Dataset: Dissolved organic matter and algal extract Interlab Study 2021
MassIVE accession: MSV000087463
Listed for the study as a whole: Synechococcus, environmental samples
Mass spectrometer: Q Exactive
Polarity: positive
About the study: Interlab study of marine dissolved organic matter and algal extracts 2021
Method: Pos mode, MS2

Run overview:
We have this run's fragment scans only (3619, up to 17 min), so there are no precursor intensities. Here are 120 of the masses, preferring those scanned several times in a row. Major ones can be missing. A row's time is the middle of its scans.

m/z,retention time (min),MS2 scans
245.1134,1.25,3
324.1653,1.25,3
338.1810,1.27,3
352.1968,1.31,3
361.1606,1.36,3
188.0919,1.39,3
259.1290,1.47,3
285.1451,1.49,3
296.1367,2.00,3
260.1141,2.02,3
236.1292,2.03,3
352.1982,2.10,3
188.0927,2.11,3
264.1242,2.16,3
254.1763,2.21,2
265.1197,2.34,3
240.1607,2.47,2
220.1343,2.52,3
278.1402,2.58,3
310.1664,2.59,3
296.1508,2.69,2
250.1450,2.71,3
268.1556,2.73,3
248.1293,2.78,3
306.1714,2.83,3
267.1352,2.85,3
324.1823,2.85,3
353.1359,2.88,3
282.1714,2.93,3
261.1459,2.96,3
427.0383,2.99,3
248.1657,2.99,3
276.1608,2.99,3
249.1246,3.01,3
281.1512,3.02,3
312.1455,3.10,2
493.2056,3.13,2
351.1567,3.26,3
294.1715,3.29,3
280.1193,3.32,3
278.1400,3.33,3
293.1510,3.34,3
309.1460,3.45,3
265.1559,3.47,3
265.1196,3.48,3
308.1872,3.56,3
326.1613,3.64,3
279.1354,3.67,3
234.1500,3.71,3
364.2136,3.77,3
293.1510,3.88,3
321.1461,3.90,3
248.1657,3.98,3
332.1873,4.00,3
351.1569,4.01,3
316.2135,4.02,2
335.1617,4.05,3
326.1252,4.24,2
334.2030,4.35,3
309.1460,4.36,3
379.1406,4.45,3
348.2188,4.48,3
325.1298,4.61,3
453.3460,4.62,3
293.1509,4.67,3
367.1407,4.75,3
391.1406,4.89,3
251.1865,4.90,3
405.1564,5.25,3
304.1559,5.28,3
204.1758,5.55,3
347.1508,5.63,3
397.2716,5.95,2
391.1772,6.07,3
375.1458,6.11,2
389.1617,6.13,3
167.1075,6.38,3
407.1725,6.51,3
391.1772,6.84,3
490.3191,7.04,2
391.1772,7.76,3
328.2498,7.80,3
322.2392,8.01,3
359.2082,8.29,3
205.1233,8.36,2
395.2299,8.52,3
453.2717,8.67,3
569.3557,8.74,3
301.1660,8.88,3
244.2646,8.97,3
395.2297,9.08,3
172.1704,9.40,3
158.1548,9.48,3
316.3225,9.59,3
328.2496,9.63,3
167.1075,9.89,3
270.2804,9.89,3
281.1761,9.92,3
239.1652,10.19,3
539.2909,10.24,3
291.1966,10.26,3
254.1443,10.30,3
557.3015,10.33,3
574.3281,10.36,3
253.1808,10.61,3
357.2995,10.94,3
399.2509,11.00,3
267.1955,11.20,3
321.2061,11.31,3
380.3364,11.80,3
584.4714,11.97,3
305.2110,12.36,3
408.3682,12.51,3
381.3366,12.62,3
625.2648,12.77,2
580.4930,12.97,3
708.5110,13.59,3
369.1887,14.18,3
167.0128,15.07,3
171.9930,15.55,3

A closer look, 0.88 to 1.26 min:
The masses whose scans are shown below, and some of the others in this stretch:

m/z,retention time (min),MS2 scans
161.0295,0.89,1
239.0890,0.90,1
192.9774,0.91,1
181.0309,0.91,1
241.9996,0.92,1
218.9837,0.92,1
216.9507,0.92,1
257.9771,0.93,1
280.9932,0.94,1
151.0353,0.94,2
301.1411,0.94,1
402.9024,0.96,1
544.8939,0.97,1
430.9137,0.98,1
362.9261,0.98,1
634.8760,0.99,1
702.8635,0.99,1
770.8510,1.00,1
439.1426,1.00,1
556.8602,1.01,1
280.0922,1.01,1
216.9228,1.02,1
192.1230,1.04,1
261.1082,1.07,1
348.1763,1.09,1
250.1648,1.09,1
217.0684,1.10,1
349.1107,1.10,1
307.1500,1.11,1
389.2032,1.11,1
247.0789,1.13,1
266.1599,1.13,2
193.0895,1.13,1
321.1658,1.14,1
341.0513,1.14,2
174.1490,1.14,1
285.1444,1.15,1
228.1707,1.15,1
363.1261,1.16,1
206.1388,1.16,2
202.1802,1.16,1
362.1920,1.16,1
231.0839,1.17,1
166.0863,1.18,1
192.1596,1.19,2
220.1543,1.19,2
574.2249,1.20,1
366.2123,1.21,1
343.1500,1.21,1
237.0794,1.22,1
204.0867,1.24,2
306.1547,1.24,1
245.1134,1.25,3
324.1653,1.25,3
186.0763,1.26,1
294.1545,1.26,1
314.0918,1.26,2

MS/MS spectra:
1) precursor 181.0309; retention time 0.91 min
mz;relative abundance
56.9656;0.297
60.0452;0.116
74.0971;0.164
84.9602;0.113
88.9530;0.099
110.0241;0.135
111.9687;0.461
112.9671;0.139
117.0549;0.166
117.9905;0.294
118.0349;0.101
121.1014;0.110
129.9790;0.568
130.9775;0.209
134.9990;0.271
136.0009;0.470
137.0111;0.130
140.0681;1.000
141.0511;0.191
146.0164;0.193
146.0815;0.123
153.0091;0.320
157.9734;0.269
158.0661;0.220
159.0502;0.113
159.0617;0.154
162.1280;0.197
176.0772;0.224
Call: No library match. Formula: undetermined. Losses from the precursor: C5H8 to 112.9671.

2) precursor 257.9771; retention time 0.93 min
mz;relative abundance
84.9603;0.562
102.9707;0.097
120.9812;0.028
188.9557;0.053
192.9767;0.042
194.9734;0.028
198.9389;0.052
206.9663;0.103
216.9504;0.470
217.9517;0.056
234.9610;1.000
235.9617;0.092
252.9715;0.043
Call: Reads as inorganic or metal-containing ion.

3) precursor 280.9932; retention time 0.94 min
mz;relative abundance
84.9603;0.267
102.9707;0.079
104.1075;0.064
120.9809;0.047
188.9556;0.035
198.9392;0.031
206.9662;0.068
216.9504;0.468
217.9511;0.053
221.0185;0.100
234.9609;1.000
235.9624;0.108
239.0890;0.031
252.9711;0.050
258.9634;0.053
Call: Reads as inorganic or metal-containing ion.

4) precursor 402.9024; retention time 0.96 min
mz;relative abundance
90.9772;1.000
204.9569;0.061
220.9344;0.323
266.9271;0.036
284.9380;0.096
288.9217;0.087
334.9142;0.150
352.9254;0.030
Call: Reads as inorganic or metal-containing ion.

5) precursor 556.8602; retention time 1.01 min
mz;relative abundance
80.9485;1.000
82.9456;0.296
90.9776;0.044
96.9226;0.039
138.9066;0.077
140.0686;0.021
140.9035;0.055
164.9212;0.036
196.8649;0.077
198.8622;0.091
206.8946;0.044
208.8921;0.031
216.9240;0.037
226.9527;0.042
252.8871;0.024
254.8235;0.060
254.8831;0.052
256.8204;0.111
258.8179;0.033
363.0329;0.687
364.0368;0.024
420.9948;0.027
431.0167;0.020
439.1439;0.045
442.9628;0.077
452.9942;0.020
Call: Reads as inorganic or metal-containing ion.

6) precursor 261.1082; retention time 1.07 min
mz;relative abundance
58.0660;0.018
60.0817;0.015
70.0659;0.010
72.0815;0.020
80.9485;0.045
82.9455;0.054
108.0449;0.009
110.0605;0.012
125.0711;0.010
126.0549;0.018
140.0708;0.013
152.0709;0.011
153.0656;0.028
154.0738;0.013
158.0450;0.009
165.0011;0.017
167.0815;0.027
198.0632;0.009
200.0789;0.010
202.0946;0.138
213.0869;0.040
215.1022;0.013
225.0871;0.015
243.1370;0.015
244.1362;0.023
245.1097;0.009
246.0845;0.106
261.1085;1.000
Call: Ion formula probably C10H17N2O6+. This scan alone may not settle the call.

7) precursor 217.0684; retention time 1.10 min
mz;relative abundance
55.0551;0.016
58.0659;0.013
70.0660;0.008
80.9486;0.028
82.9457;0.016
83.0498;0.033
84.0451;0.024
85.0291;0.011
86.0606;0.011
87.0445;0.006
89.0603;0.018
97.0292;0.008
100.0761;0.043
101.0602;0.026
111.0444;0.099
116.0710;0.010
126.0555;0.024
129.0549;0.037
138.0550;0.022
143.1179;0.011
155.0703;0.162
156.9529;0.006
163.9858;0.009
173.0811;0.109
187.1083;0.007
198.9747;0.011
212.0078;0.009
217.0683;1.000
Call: Ion formula probably C7H14NaO6+. This spectrum alone may not be enough to confirm it.

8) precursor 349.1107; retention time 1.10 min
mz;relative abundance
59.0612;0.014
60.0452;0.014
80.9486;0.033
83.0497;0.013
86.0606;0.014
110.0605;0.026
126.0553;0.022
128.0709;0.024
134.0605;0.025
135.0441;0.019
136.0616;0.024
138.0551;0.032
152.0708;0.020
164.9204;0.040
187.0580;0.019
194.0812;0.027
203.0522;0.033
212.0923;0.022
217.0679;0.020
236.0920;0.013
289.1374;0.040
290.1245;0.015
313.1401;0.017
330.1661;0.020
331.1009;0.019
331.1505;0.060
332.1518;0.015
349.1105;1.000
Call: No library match. Formula: undetermined. Losses from the precursor: H2O to 331.1009, C5H8O4 to 217.0679, C6H10O4 to 203.0522, C6H10O5 to 187.0580. Low-mass fragments fit 86.0606 C4H8NO+, 83.0497 C5H7O+, 60.0452 C2H6NO+, 59.0612 C2H7N2+.

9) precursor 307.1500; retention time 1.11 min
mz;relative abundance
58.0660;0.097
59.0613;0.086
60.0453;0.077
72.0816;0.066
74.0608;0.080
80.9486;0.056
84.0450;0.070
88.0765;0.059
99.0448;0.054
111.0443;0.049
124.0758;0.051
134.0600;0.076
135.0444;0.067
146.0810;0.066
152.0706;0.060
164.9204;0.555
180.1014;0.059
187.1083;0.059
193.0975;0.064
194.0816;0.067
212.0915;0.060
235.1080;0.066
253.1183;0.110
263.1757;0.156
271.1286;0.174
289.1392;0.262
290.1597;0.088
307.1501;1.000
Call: Fragments: 59.0613 C2H7N2+, 58.0660 C3H8N+. Likely formula C12H22N2O7 ([M+H]+, ion C12H23N2O7+).

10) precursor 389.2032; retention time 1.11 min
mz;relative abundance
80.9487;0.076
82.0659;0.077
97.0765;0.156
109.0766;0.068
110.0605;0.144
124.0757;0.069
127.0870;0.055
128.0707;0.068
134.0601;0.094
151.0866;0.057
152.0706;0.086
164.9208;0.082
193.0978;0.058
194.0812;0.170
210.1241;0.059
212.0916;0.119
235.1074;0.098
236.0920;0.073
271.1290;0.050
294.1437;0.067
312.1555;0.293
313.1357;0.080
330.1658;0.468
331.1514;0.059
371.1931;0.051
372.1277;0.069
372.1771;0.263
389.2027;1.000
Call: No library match. Formula candidates: C14H30N4NaO7+, score 0.18. Losses from the precursor: NH3 to 372.1771, H2O to 371.1931. Low-mass fragments fit 109.0766 C6H9N2+, 97.0765 C5H9N2+, 82.0659 C5H8N+.

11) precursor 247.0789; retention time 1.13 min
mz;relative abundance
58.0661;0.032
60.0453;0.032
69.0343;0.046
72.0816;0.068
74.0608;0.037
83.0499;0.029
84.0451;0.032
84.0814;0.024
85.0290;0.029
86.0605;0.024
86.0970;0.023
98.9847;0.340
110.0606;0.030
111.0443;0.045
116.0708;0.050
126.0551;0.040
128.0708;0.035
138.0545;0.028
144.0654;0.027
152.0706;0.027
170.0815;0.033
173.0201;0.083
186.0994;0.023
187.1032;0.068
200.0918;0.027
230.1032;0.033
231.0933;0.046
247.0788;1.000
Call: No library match. Formula: undetermined. Low-mass fragments fit 116.0708 C5H10NO2+, 85.0290 C4H5O2+, 84.0451 C4H6NO+, 83.0499 C5H7O+, 69.0343 C4H5O+.

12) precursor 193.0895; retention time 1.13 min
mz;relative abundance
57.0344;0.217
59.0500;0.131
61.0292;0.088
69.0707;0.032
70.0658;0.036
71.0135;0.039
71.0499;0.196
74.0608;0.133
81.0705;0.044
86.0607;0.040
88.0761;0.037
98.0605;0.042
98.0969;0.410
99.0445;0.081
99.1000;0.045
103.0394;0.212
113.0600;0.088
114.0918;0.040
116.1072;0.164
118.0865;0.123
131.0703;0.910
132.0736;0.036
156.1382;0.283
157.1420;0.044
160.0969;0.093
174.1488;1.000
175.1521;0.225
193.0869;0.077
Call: Fragments: 131.0703 C6H11O3+, 103.0394 C4H7O3+, 57.0344 C3H5O+. Likely formula C8H17O3S ([M]+, ion C8H17O3S+).

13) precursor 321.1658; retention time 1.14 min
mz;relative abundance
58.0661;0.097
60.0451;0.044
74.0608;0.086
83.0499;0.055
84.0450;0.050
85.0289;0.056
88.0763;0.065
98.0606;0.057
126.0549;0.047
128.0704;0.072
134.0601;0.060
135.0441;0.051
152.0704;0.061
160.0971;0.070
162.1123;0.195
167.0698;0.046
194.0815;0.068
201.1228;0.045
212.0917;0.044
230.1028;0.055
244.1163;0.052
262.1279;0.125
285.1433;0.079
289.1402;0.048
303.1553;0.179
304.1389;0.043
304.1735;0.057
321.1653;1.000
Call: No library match. Formula: undetermined. Losses from the precursor: NH3 to 304.1389, H2O to 303.1553, CH4O to 289.1402, C3H9NO2 to 230.1028. Low-mass fragments fit 88.0763 C4H10NO+, 85.0289 C4H5O2+, 83.0499 C5H7O+, 74.0608 C3H8NO+, 58.0661 C3H8N+.

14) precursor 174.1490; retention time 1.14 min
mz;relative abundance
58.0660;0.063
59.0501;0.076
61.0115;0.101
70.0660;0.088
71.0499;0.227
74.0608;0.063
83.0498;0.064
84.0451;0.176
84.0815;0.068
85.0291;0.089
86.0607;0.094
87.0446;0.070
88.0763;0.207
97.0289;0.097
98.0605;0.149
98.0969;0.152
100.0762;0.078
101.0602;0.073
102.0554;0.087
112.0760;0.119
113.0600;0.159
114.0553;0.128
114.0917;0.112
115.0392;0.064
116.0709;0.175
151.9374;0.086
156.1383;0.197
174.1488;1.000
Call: Ion formula probably C9H20NO2+. This scan alone may not settle the call.

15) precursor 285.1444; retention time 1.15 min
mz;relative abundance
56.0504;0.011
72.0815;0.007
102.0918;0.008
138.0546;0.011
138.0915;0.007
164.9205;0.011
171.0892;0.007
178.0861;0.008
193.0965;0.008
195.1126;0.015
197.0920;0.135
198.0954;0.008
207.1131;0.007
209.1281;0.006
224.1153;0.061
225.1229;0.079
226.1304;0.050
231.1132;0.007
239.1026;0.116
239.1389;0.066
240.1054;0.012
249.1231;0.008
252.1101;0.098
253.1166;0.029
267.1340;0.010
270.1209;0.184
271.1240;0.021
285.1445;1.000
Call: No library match. Formula: undetermined. Losses from the precursor: CH2O2 to 239.1389, C2H6O to 239.1026, C2H4O2 to 225.1229. Low-mass fragments fit 56.0504 C3H6N+.

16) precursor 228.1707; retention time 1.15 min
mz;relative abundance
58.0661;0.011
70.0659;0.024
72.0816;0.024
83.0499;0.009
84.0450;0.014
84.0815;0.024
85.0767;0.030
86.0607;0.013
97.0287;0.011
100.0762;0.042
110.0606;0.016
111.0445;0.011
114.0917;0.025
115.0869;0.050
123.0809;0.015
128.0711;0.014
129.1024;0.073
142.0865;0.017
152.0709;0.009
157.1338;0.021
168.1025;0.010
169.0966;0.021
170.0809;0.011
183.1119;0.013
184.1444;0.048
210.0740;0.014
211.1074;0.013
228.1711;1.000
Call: Ion formula probably C11H22N3O2+. This spectrum alone may not be enough to confirm it.

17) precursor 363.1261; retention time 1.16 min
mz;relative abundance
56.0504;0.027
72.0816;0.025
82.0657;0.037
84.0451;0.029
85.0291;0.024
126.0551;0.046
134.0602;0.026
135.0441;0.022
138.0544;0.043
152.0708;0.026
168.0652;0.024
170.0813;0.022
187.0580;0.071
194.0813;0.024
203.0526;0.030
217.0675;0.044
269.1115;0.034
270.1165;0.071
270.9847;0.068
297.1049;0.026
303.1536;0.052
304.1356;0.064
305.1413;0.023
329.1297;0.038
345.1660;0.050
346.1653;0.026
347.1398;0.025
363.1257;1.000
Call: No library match. Formula: undetermined. Losses from the precursor: C6H10O4 to 217.0675. Low-mass fragments fit 85.0291 C4H5O2+, 84.0451 C4H6NO+, 82.0657 C5H8N+, 72.0816 C4H10N+, 56.0504 C3H6N+.

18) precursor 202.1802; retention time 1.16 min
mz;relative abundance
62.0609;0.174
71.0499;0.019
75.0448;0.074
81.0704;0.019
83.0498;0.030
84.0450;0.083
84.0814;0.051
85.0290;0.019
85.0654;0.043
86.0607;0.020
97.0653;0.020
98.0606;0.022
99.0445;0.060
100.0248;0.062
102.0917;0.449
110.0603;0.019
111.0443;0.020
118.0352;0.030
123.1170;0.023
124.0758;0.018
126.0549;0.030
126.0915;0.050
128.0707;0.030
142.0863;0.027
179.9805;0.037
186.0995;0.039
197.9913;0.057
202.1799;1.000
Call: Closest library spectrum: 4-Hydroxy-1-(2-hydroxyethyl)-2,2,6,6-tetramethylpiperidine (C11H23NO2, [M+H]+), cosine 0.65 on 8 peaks; too weak to name it. Formula candidates: C11H24NO2+, score 0.13. Low-mass fragments fit 85.0654 C5H9O+, 84.0814 C5H10N+, 75.0448 C3H7O2+, 62.0609 C2H8NO+.

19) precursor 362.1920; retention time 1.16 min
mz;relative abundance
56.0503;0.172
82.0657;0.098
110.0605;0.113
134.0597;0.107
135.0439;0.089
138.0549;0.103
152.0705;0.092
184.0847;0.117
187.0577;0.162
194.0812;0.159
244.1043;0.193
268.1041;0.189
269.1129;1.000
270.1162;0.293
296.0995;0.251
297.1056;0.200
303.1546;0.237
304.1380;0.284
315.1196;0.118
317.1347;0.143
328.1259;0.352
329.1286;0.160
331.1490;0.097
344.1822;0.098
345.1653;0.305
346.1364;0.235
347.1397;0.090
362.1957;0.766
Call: Likely calcium adduct ion: CaC15H34N2O3S+.

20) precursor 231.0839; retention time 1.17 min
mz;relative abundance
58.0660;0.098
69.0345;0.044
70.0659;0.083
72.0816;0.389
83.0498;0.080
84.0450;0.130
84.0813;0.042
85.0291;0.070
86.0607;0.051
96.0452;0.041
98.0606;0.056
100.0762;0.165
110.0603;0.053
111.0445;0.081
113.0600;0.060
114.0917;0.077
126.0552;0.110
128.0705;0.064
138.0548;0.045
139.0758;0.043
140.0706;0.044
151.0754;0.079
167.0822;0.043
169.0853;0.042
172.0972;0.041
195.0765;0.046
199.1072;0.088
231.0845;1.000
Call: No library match. Formula: undetermined. Low-mass fragments fit 84.0813 C5H10N+, 84.0450 C4H6NO+, 69.0345 C4H5O+.

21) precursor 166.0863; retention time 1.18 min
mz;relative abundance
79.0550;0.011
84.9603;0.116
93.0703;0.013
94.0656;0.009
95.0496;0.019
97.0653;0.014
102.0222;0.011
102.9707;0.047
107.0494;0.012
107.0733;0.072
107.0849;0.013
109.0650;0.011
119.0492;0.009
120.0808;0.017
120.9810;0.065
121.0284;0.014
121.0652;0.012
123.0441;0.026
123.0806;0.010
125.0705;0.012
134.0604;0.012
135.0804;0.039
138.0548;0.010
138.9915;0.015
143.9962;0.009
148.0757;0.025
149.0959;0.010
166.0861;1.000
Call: Ion formula probably C9H12NO2+.

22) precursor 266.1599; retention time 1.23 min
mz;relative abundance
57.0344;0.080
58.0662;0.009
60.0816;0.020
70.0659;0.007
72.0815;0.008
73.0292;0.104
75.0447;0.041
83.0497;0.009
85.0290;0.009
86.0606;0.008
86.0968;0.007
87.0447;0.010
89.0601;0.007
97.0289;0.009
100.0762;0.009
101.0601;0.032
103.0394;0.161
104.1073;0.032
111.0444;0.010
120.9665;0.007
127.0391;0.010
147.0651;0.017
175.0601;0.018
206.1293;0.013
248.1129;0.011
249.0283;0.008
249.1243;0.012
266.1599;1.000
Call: Ion formula probably C11H24NO6+. This scan alone may not settle the call.
Ranked candidates for C11H24NO6 [M]+:
  C[N+](C)(C)CCOC1OC(CO)C(O)C(O)C1O (0.12)
  other (0.88)

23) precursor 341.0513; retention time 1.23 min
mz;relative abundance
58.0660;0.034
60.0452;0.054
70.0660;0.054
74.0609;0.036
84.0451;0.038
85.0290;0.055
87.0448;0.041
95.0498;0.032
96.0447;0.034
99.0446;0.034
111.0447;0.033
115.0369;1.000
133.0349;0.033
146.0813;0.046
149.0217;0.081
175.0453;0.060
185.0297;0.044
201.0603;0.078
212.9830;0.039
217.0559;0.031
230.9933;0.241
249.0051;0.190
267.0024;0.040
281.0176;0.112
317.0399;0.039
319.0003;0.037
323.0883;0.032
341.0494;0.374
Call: Tentatively O=S(=O)(O)CC1OC(OCC(O)CO)C(O)C(O)C1O or a related isomer (C9H18O10S, [M+Na]+). This scan alone may not settle the call.

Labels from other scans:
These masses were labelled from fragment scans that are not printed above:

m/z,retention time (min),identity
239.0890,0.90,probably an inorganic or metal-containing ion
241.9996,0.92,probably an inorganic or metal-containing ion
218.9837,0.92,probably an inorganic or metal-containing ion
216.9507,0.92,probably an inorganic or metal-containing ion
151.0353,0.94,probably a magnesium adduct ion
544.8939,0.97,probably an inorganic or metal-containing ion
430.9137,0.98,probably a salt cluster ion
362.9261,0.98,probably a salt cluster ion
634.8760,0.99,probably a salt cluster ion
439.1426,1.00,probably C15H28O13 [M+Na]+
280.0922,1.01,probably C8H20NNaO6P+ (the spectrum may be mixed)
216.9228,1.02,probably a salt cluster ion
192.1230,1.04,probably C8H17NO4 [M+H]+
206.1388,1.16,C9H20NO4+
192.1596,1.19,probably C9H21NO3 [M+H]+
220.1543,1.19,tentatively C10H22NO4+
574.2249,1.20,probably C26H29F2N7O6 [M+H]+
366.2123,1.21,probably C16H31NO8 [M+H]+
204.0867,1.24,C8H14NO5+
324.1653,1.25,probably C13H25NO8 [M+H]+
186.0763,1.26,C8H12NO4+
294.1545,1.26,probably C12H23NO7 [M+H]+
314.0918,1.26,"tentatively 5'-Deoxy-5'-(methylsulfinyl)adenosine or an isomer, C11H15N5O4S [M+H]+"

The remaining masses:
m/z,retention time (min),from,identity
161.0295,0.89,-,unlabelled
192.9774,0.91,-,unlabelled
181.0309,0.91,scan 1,unlabelled
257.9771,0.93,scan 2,probably an inorganic or metal-containing ion
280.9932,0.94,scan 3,probably an inorganic or metal-containing ion
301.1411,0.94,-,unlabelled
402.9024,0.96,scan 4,probably an inorganic or metal-containing ion
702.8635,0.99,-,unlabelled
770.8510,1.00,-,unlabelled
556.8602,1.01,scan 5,probably an inorganic or metal-containing ion
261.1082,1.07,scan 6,tentatively C10H17N2O6+
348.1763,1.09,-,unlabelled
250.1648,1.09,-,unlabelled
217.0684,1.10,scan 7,tentatively C7H14NaO6+
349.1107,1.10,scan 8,unlabelled
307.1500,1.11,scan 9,probably C12H22N2O7 [M+H]+
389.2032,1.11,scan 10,unlabelled
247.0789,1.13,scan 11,unlabelled
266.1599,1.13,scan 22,tentatively C11H24NO6+
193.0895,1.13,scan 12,probably C8H17O3S [M]+
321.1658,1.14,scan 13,unlabelled
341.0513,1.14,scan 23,"tentatively O=S(=O)(O)CC1OC(OCC(O)CO)C(O)C(O)C1O or an isomer, C9H18O10S [M+Na]+"
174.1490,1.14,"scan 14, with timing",probably [M+H-H2O]+ of the molecule that gives 192.1596 (C9H21NO3)
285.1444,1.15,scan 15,unlabelled
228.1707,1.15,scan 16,tentatively C11H22N3O2+
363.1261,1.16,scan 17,unlabelled
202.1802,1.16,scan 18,unlabelled
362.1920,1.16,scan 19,probably a calcium adduct ion
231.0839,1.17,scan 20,unlabelled
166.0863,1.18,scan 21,tentatively C9H12NO2+
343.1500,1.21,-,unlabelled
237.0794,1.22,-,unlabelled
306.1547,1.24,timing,probably [M+H-H2O]+ of the molecule that gives 324.1653 (C13H25NO8)
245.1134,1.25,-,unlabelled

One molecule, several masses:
- At 1.19 min, 2 masses probably come from one molecule, C9H21NO3: 192.1596 [M+H]+ and 174.1490 [M+H-H2O]+.
- At 1.25 min, 2 masses probably come from one molecule, C13H25NO8: 324.1653 [M+H]+ and 306.1547 [M+H-H2O]+.